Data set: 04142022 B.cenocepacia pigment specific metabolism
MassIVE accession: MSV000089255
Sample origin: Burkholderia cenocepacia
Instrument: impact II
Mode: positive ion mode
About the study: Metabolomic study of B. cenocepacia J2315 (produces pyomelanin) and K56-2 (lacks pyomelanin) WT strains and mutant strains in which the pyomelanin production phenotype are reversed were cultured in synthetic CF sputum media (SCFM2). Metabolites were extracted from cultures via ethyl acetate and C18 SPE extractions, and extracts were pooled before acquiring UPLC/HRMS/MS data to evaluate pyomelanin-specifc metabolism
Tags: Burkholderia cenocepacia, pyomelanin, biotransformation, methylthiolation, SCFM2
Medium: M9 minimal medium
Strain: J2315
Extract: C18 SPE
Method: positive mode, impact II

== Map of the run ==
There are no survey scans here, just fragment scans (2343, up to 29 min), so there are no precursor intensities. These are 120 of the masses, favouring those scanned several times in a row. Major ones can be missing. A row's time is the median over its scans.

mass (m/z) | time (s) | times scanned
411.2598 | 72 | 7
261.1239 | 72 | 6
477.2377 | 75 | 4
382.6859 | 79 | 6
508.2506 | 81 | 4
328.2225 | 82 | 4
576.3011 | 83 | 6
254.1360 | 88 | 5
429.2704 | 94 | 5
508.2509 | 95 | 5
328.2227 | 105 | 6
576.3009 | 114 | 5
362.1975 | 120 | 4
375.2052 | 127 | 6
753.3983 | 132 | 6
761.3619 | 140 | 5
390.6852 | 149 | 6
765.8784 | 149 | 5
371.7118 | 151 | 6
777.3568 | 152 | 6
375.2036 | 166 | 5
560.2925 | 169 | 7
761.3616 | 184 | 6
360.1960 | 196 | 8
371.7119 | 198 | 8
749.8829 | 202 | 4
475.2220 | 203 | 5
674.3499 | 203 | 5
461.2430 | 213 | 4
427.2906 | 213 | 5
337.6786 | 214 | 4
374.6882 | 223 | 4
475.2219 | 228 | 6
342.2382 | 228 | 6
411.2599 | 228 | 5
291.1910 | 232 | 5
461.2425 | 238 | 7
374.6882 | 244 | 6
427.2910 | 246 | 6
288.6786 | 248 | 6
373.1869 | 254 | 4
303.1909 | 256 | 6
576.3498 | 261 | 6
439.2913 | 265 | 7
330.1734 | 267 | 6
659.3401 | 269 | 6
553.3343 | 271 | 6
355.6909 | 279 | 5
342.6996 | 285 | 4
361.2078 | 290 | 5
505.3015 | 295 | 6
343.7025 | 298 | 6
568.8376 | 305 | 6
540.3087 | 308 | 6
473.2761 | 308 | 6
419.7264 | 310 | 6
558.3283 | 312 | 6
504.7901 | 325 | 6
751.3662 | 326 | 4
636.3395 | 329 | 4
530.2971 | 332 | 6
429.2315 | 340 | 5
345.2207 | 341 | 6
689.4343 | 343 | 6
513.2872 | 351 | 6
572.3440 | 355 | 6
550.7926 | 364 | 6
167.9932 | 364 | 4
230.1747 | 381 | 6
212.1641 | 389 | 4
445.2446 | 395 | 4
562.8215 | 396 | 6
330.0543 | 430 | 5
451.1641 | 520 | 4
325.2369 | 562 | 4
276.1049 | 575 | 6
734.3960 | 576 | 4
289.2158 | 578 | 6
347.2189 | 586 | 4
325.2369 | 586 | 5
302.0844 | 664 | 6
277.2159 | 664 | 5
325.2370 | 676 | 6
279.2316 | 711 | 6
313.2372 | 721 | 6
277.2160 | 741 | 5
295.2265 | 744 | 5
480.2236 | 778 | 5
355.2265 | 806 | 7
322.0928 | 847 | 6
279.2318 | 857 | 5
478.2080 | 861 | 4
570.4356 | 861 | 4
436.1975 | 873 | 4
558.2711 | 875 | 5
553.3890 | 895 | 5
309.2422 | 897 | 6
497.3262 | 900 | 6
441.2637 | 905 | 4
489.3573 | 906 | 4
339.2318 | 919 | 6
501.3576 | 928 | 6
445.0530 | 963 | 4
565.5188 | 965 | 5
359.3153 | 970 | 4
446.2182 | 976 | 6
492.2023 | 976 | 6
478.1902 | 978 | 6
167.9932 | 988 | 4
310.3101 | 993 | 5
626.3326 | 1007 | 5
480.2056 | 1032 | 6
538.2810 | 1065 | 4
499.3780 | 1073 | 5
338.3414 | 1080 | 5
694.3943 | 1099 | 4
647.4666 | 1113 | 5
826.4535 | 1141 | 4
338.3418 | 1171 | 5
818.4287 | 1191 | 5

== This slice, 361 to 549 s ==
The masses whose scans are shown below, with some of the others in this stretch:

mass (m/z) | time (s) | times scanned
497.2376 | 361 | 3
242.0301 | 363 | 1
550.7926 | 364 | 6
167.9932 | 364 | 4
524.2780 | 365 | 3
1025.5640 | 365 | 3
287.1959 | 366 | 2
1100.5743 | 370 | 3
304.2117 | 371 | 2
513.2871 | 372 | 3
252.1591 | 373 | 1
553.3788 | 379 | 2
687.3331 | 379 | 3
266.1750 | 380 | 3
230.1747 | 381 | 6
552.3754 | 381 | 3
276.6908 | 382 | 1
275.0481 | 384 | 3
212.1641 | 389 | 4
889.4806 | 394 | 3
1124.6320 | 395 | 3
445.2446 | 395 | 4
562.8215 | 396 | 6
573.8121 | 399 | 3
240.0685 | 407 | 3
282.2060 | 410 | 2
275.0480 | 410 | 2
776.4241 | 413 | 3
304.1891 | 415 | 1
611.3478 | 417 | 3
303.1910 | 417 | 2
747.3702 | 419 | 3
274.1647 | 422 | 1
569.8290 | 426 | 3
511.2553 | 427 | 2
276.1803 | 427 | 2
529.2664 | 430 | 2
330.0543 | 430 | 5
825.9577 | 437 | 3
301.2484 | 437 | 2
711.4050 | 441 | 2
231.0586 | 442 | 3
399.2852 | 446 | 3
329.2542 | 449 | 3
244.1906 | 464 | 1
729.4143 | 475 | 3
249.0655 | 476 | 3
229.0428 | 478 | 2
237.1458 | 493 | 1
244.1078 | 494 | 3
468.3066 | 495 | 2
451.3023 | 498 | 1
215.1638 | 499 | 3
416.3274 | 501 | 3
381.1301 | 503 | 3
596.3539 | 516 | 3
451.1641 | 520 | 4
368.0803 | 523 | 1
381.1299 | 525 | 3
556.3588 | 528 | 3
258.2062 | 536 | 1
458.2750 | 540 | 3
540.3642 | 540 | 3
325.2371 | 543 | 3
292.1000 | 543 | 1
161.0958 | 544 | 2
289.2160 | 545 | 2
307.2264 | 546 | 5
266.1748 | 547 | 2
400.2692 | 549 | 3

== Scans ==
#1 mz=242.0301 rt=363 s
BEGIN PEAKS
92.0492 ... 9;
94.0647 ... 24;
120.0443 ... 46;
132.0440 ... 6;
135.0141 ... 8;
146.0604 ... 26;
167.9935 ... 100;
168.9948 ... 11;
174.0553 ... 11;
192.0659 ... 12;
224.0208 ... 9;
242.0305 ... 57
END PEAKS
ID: Ion formula probably C10H12NO2S2+.
Peaks:
  92.0492 C6H6N+
  94.0647 C6H8N+
  120.0443 C7H6NO+
  132.0440 C8H6NO+
  146.0604 C9H8NO+
  167.9935 C7H6NS2+
  174.0553 C10H8NO2+
  242.0305 C10H12NO2S2+ (precursor)
Structure candidates for C10H11NO2S2 [M+H]+, most likely first:
  0.13 ethyl 2-methylthieno[3,2-e]thiazine-3-carboxylate, CCOC(=O)C1=Cc2ccsc2SN1C
  0.04 3-(1,3-benzothiazol-2-ylsulfanyl)propane-1,1-diol, OC(O)CCSc1nc2ccccc2s1
  0.03 3-(2,1-benzothiazol-3-ylsulfanyl)propane-1,2-diol, OCC(O)CSc1snc2ccccc12
  0.80 other

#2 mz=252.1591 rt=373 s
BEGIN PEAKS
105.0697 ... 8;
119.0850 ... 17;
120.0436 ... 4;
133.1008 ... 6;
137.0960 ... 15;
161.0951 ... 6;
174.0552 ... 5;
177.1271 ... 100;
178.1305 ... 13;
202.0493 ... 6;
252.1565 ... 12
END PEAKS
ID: Composition C14H22NO3+; not identified further.
Peaks:
  105.0697 C8H9+
  119.0850 C9H11+
  120.0436 C7H6NO+
  133.1008 C10H13+
  137.0960 C9H13O+
  161.0951 C11H13O+
  177.1271 C12H17O+
  252.1565 C14H22NO3+ (precursor)

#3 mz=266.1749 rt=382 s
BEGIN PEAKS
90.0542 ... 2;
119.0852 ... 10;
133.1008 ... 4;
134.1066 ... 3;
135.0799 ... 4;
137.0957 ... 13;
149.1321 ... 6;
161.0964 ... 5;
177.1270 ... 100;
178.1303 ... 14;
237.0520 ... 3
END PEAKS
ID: Ion formula probably C15H24NO3+.
Peaks:
  119.0852 C9H11+
  135.0799 C9H11O+
  137.0957 C9H13O+
  149.1321 C11H17+
  161.0964 C11H13O+
  177.1270 C12H17O+

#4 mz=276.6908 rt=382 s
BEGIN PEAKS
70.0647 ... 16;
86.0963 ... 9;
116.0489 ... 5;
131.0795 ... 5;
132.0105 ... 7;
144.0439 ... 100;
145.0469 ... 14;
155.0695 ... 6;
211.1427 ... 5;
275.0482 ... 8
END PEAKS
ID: Small ions: 70.0647 C4H8N+. Possible markers: 70.0647 (proline immonium).

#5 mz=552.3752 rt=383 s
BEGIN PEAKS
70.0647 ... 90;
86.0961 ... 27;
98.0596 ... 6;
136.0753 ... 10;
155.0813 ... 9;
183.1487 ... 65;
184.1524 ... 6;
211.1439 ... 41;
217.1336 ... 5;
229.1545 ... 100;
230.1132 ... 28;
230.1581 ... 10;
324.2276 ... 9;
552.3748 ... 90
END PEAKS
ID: Likely formula C28H49N5O6 ([M+H]+, ion C28H50N5O6+). Class: Carboxylic acids and derivatives.
Peaks:
  70.0647 C4H8N+
  86.0961 C5H12N+
  98.0596 C5H8NO+
  136.0753 C8H10NO+
  155.0813 C7H11N2O2+
  183.1487 C10H19N2O+
  211.1439 C11H19N2O2+
  217.1336 C13H17N2O+
  229.1545 C11H21N2O3+
  230.1132 C9H16N3O4+
  324.2276 C17H30N3O3+
  552.3748 C28H50N5O6+ (precursor)
Structure candidates for C28H49N5O6 [M+H]+, most likely first:
  0.23 CC(C)CC(N)C(=O)N1CCCC1C(=O)NC(CC(C)C)C(=O)N1CCCC1C(=O)NC(CC(C)C)C(=O)O
  0.08 CCC(C)C(N)C(=O)N1CCCC1C(=O)NC(C(=O)N1CCCC1C(=O)NC(C(=O)O)C(C)CC)C(C)CC (in silico)
  0.69 other

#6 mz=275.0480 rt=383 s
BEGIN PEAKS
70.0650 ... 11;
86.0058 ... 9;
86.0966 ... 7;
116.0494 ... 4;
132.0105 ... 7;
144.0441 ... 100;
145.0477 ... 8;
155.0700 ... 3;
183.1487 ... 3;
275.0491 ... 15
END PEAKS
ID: Likely formula C13H10N2O3S ([M+H]+, ion C13H11N2O3S+).
Peaks:
  86.0058 C3H4NS+
  132.0105 C4H6NO2S+
  144.0441 C9H6NO+
  275.0491 C13H11N2O3S+ (precursor)
Structure candidates for C13H10N2O3S [M+H]+, most likely first:
  0.49 Indolokine A4, O=C(C1=NC(C(=O)O)CS1)c1c[nH]c2ccccc12
  0.51 other

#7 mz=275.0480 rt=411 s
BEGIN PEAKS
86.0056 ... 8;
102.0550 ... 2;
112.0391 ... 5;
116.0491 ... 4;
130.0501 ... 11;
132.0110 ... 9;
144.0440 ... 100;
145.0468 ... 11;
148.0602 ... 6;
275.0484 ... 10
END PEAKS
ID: Likely formula C13H10N2O3S ([M+H]+, ion C13H11N2O3S+).
Peaks:
  86.0056 C3H4NS+
  112.0391 C5H6NO2+
  132.0110 C4H6NO2S+
  144.0440 C9H6NO+
  275.0484 C13H11N2O3S+ (precursor)
Structure candidates for C13H10N2O3S [M+H]+, most likely first:
  0.49 Indolokine A4, O=C(C1=NC(C(=O)O)CS1)c1c[nH]c2ccccc12
  0.51 other

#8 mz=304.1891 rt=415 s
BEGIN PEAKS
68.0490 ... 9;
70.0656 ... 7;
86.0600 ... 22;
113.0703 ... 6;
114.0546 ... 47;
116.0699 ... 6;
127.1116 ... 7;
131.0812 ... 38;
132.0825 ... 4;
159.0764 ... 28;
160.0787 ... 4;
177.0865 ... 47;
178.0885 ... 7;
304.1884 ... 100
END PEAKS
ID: Small ions: 127.1116 C8H15O+, 116.0699 C5H10NO2+, 114.0546 C5H8NO2+, 113.0703 C5H9N2O+, 86.0600 C4H8NO+, 70.0656 C4H8N+, 68.0490 C4H6N+. Possible markers: 70.0656 (proline immonium).

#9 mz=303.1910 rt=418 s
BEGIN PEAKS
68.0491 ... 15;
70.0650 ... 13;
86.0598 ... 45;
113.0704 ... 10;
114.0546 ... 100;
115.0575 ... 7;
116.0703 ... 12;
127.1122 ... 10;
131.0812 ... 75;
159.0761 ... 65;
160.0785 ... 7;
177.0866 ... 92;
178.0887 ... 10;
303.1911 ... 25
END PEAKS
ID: Likely formula C14H26N2O5 ([M+H]+, ion C14H27N2O5+). Class: Carboxylic acids and derivatives.
Peaks:
  68.0491 C4H6N+
  70.0650 C4H8N+
  86.0598 C4H8NO+
  113.0704 C5H9N2O+
  114.0546 C5H8NO2+
  116.0703 C5H10NO2+
  127.1122 C8H15O+
  131.0812 C5H11N2O2+
  159.0761 C6H11N2O3+
  177.0866 C6H13N2O4+
  303.1911 C14H27N2O5+ (precursor)

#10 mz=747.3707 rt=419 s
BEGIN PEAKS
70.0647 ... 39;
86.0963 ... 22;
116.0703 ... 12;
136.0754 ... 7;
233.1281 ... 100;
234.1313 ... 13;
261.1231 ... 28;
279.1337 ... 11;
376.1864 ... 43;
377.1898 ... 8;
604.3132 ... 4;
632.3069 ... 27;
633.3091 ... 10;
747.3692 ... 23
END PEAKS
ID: Likely formula C39H50N6O9 ([M+H]+, ion C39H51N6O9+). Class: Polypeptides.
Peaks:
  70.0647 C4H8N+
  86.0963 C5H12N+
  116.0703 C5H10NO2+
  136.0754 C8H10NO+
  233.1281 C13H17N2O2+
  261.1231 C14H17N2O3+
  376.1864 C19H26N3O5+
  632.3069 C34H42N5O7+
  747.3692 C39H51N6O9+ (precursor)
Structure candidates for C39H50N6O9 [M+H]+, most likely first:
  0.16 CC(C)CC(NC(=O)C(Cc1ccccc1)NC(=O)C1CCC(=O)N1)C(=O)N1CCCC1C(=O)NC(Cc1ccc(O)cc1)C(=O)N1CCCC1C(=O)O (in silico)
  0.84 other

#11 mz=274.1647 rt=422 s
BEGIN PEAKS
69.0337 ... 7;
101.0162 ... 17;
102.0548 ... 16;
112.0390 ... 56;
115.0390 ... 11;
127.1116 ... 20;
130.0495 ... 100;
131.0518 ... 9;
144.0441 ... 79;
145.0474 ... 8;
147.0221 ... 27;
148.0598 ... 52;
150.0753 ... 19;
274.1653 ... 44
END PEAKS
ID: Likely formula C13H23NO5 ([M+H]+, ion C13H24NO5+).
Peaks:
  69.0337 C4H5O+
  102.0548 C4H8NO2+
  112.0390 C5H6NO2+
  115.0390 C5H7O3+
  127.1116 C8H15O+
  130.0495 C5H8NO3+
  144.0441 C9H6NO+
  148.0598 C5H10NO4+
  150.0753 C5H12NO4+
  274.1653 C13H24NO5+ (precursor)
Structure candidates for C13H23NO5 [M+H]+, most likely first:
  0.33 Glu-C8:0, CCCCCCCC(=O)NC(CCC(=O)O)C(=O)O
  0.67 other

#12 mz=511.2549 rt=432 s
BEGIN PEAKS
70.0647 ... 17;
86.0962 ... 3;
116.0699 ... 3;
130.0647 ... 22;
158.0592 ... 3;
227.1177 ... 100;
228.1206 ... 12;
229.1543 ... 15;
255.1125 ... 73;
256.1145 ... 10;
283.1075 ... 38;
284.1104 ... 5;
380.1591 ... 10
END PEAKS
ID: Likely formula C27H34N4O6 ([M+H]+, ion C27H35N4O6+).
Peaks:
  70.0647 C4H8N+
  130.0647 C9H8N+
  227.1177 C14H15N2O+
  229.1543 C11H21N2O3+
  255.1125 C15H15N2O2+
  283.1075 C16H15N2O3+
  380.1591 C21H22N3O4+

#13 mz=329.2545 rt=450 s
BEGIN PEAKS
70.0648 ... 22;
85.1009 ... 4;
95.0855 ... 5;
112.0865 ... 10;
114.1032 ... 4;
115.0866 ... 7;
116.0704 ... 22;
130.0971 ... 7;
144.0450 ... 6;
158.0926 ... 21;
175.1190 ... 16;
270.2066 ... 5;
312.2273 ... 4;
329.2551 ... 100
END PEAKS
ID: Likely formula C16H32N4O3 ([M+H]+, ion C16H33N4O3+). Class: Carboxylic acids and derivatives.
Peaks:
  70.0648 C4H8N+
  85.1009 C6H13+
  95.0855 C7H11+
  112.0865 C5H10N3+
  114.1032 C5H12N3+
  115.0866 C5H11N2O+
  116.0704 C5H10NO2+
  130.0971 C5H12N3O+
  144.0450 C9H6NO+
  158.0926 C6H12N3O2+
  175.1190 C6H15N4O2+
  270.2066 C15H28NO3+
  312.2273 C16H30N3O3+
  329.2551 C16H33N4O3+ (precursor)

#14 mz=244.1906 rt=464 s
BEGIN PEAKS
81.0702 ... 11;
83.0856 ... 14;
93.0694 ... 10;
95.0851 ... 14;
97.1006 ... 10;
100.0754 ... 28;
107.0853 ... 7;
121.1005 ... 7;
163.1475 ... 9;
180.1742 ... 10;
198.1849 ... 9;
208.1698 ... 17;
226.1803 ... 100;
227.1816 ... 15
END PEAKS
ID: Likely formula C13H25NO3 ([M+H]+, ion C13H26NO3+). Class: Fatty Acyls.
Peaks:
  81.0702 C6H9+
  83.0856 C6H11+
  93.0694 C7H9+
  95.0851 C7H11+
  97.1006 C7H13+
  100.0754 C5H10NO+
  107.0853 C8H11+
  121.1005 C9H13+
  163.1475 C12H19+
  180.1742 C12H22N+
  198.1849 C12H24NO+
  208.1698 C13H22NO+
  226.1803 C13H24NO2+
Structure candidates for C13H25NO3 [M+H]+, most likely first:
  0.21 13-amino-13-oxotridecanoic acid, NC(=O)CCCCCCCCCCCC(=O)O (in silico)
  0.79 other

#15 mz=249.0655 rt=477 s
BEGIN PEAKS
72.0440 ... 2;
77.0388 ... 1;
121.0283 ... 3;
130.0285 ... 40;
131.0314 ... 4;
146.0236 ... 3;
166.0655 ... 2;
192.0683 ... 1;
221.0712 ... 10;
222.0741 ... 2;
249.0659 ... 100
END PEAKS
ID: Tryptanthrin, C15H8N2O2, [M+H]+, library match (level 2). SMILES O=C1c2ccccc2-n2c1nc1ccccc1c2=O. Class: Organoheterocyclic compounds > Diazanaphthalenes.
Peaks:
  121.0283 C7H5O2+
  166.0655 C12H8N+
  221.0712 C14H9N2O+
  249.0659 C15H9N2O2+ (precursor)

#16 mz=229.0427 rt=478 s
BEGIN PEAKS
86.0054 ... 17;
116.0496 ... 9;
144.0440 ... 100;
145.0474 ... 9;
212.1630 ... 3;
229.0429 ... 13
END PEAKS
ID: Likely formula C12H8N2OS ([M+H]+, ion C12H9N2OS+). Class: Indoles and derivatives.
Peaks:
  86.0054 C3H4NS+
  116.0496 C8H6N+
  144.0440 C9H6NO+
  229.0429 C12H9N2OS+ (precursor)

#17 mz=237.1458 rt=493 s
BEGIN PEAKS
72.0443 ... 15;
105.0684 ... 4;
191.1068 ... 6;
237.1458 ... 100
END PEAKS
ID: Composition C12H22NaO3+; not identified further. Another ion of the same compound would help confirm this.

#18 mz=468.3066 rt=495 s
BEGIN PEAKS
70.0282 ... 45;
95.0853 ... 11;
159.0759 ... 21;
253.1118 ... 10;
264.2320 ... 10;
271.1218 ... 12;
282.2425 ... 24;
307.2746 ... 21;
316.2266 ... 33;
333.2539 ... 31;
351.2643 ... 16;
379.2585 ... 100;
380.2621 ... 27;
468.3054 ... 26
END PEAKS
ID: Candidate ion formulas, none certain: C24H42N3O6+, score 0.25. Small ions: 159.0759 C6H11N2O3+, 95.0853 C7H11+, 70.0282 C3H4NO+.

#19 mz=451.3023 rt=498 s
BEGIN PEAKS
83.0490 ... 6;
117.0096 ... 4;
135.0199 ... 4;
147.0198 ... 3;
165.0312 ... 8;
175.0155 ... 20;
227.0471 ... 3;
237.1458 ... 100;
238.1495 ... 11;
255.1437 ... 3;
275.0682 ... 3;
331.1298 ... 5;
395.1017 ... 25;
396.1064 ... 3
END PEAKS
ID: Ion formula probably C24H44NaO6+.
Peaks:
  83.0490 C5H7O+
  237.1458 C12H22NaO3+

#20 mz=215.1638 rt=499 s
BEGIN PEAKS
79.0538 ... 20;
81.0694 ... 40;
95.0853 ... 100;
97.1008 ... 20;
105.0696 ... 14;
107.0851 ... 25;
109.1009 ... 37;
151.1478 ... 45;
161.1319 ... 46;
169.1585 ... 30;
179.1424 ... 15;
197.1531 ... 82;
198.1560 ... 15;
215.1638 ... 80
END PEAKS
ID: Likely formula C12H22O3 ([M+H]+, ion C12H23O3+).
Peaks:
  79.0538 C6H7+
  81.0694 C6H9+
  95.0853 C7H11+
  97.1008 C7H13+
  105.0696 C8H9+
  107.0851 C8H11+
  109.1009 C8H13+
  151.1478 C11H19+
  161.1319 C12H17+
  169.1585 C11H21O+
  179.1424 C12H19O+
  197.1531 C12H21O2+
  215.1638 C12H23O3+ (precursor)

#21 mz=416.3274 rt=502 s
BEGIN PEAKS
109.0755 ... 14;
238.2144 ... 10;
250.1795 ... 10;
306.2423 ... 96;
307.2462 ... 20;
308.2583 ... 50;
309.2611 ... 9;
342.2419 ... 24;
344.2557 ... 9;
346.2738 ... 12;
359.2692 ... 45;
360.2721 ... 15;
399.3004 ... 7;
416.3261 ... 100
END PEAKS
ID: Candidate ion formulas, none certain: C25H42N3O2+, score 0.67. The first would be C25H41N3O2 as [M+H]+. Assuming C25H42N3O2+: assigned product ions: 399.3004 C25H39N2O2+, 359.2692 C22H35N2O2+, 346.2738 C22H36NO2+, 342.2419 C22H32NO2+, 308.2583 C19H34NO2+, 306.2423 C19H32NO2+, 250.1795 C15H24NO2+, 109.0755 C6H9N2+.

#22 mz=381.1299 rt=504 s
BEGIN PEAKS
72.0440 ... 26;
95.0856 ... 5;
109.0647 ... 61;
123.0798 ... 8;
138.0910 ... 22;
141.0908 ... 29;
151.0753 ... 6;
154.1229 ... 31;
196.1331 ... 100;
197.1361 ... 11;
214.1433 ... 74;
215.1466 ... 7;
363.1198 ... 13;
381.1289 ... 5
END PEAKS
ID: Ion formula probably C18H25N2O3S2+.
Peaks:
  72.0440 C3H6NO+
  95.0856 C7H11+
  109.0647 C7H9O+
  123.0798 C8H11O+
  138.0910 C8H12NO+
  141.0908 C8H13O2+
  151.0753 C9H11O2+
  154.1229 C9H16NO+
  196.1331 C11H18NO2+
  214.1433 C11H20NO3+
  363.1198 C18H23N2O2S2+
  381.1289 C18H25N2O3S2+ (precursor)

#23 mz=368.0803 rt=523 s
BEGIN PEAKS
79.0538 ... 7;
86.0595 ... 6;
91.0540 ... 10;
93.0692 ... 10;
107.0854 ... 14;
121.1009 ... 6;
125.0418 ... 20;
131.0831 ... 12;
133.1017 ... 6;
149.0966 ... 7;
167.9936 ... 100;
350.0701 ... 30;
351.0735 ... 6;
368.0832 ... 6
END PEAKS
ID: Losses from the precursor: H2O to 350.0701. Small ions: 121.1009 C9H13+, 107.0854 C8H11+, 93.0692 C7H9+, 91.0540 C7H7+, 86.0595 C4H8NO+, 79.0538 C6H7+.

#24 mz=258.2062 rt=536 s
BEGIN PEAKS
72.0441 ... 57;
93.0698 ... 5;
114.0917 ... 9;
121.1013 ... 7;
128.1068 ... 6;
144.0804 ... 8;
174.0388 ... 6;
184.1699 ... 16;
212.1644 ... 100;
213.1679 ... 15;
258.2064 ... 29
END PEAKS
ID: Likely formula C14H27NO3 ([M+H]+, ion C14H28NO3+). Class: Fatty Acyls.
Peaks:
  72.0441 C3H6NO+
  93.0698 C7H9+
  114.0917 C6H12NO+
  121.1013 C9H13+
  128.1068 C7H14NO+
  184.1699 C11H22NO+
  212.1644 C12H22NO2+
  258.2064 C14H28NO3+ (precursor)
Structure candidates for C14H27NO3 [M+H]+, most likely first:
  0.17 CCOC(=O)CCCCCCCCC(=O)N(C)C (in silico)
  0.83 other

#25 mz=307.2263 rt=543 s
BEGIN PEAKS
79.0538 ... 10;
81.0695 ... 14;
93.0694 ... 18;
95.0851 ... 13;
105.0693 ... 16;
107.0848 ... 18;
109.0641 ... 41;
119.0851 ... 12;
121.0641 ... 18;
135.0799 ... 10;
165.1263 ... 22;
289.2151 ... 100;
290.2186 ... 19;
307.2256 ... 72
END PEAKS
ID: Composition C19H31O3+; not identified further.
Peaks:
  79.0538 C6H7+
  81.0695 C6H9+
  93.0694 C7H9+
  95.0851 C7H11+
  105.0693 C8H9+
  107.0848 C8H11+
  109.0641 C7H9O+
  119.0851 C9H11+
  121.0641 C8H9O+
  135.0799 C9H11O+
  165.1263 C11H17O+
  289.2151 C19H29O2+
  307.2256 C19H31O3+ (precursor)

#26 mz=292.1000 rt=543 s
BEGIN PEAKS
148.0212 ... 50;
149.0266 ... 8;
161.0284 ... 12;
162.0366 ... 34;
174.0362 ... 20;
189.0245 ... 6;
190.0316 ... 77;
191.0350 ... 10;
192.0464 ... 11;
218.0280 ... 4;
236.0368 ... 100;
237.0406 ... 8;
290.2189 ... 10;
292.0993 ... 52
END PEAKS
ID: Likely formula C15H17NO3S ([M+H]+, ion C15H18NO3S+).
Peaks:
  148.0212 C8H6NS+
  161.0284 C9H7NS+•
  162.0366 C9H8NS+
  174.0362 C10H8NS+
  190.0316 C10H8NOS+
  192.0464 C10H10NOS+
  236.0368 C11H10NO3S+
  292.0993 C15H18NO3S+ (precursor)

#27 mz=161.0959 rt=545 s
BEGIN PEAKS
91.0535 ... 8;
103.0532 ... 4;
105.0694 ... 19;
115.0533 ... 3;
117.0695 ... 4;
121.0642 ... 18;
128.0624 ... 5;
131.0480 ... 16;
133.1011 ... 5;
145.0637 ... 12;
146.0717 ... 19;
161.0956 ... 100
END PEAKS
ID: Composition C11H13O+; not identified further.
Peaks:
  91.0535 C7H7+
  103.0532 C8H7+
  105.0694 C8H9+
  115.0533 C9H7+
  117.0695 C9H9+
  121.0642 C8H9O+
  128.0624 C10H8+•
  131.0480 C9H7O+
  133.1011 C10H13+
  145.0637 C10H9O+
  146.0717 C10H10O+•
  161.0956 C11H13O+ (precursor)

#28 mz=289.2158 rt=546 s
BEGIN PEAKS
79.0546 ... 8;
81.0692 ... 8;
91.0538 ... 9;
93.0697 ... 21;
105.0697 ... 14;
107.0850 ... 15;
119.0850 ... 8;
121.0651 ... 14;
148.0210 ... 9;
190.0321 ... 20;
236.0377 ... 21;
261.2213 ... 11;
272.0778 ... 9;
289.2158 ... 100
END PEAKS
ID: Composition C19H29O2+; not identified further.
Peaks:
  79.0546 C6H7+
  81.0692 C6H9+
  91.0538 C7H7+
  93.0697 C7H9+
  105.0697 C8H9+
  107.0850 C8H11+
  119.0850 C9H11+
  121.0651 C8H9O+
  261.2213 C18H29O+
  289.2158 C19H29O2+ (precursor)

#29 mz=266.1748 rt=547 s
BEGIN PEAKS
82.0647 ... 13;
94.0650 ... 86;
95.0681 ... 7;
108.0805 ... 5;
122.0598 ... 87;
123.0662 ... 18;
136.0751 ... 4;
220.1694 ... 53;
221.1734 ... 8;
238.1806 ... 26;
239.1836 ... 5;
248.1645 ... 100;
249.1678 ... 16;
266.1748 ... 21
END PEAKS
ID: Likely formula C15H23NO3 ([M+H]+, ion C15H24NO3+).
Peaks:
  82.0647 C5H8N+
  94.0650 C6H8N+
  108.0805 C7H10N+
  122.0598 C7H8NO+
  136.0751 C8H10NO+
  220.1694 C14H22NO+
  238.1806 C14H24NO2+
  248.1645 C15H22NO2+
  266.1748 C15H24NO3+ (precursor)

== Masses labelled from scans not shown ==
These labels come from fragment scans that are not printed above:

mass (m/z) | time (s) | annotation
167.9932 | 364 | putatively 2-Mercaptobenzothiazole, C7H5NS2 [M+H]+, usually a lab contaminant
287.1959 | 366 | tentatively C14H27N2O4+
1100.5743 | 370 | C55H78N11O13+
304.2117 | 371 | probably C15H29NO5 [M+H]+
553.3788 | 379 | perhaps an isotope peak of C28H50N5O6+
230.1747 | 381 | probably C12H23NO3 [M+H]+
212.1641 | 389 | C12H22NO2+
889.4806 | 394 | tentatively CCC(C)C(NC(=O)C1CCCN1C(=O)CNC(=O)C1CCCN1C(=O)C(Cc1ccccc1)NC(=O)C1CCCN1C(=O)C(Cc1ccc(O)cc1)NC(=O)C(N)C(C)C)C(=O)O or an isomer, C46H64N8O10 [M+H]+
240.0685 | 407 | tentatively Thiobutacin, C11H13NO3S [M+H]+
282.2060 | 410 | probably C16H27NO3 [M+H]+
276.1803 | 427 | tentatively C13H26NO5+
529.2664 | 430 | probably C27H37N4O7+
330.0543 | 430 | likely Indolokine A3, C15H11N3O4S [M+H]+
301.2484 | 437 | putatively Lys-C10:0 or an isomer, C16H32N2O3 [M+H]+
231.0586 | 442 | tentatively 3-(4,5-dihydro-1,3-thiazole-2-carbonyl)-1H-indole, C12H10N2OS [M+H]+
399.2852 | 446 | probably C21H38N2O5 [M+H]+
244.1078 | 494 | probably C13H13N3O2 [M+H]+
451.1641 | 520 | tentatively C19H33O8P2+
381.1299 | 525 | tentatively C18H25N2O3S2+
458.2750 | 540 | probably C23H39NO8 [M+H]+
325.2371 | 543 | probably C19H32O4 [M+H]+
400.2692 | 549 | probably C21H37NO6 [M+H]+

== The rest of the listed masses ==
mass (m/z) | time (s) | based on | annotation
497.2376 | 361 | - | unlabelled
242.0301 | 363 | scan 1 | tentatively C10H12NO2S2+
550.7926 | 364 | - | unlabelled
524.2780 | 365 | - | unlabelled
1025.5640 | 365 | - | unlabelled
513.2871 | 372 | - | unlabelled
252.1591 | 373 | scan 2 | C14H22NO3+
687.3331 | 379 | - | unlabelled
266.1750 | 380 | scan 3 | tentatively C15H24NO3+
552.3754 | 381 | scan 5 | probably C28H49N5O6 [M+H]+
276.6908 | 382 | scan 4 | unlabelled
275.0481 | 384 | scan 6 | probably C13H10N2O3S [M+H]+
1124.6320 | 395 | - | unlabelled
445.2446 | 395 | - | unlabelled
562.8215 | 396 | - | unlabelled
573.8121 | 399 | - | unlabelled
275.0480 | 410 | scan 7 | probably C13H10N2O3S [M+H]+
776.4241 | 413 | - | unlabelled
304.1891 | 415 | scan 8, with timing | probably [M+Na]+ of the molecule that gives 282.2060 (C16H27NO3)
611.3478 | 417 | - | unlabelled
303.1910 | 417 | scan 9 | probably C14H26N2O5 [M+H]+
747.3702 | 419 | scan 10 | probably C39H50N6O9 [M+H]+
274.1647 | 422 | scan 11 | probably C13H23NO5 [M+H]+
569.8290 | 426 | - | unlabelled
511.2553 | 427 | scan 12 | probably C27H34N4O6 [M+H]+
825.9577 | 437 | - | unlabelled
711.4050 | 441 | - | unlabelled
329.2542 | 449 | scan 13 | probably C16H32N4O3 [M+H]+
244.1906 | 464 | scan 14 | probably C13H25NO3 [M+H]+
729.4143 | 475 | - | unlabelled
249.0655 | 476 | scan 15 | putatively Tryptanthrin, C15H8N2O2 [M+H]+
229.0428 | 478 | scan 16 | probably C12H8N2OS [M+H]+
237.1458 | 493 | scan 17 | probably C12H22NaO3+
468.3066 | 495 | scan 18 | unlabelled
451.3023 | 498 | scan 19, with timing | probably [2M+Na]+ of the molecule that gives 215.1638 (C12H22O3)
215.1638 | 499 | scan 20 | probably C12H22O3 [M+H]+
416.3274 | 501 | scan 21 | unlabelled
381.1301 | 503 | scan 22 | tentatively C18H25N2O3S2+
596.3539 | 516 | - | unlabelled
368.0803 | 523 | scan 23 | unlabelled
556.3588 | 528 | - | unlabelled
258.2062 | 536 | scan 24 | probably C14H27NO3 [M+H]+
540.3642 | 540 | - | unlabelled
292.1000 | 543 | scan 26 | probably C15H17NO3S [M+H]+
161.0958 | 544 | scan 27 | C11H13O+
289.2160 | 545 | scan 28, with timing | probably [M+H-2H2O]+ of the molecule that gives 325.2371 (C19H32O4)
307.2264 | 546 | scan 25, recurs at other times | C19H31O3+ (perhaps background, or a peak's tail)
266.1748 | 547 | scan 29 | probably C15H23NO3 [M+H]+

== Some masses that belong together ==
- At 410 s, 2 masses probably come from one molecule, C16H27NO3: 282.2060 [M+H]+ and 304.1891 [M+Na]+.
- At 499 s, 2 masses probably come from one molecule, C12H22O3: 215.1638 [M+H]+ and 451.3023 [2M+Na]+.
- At 543 s, 2 masses probably come from one molecule, C19H32O4: 325.2371 [M+H]+ and 289.2160 [M+H-2H2O]+.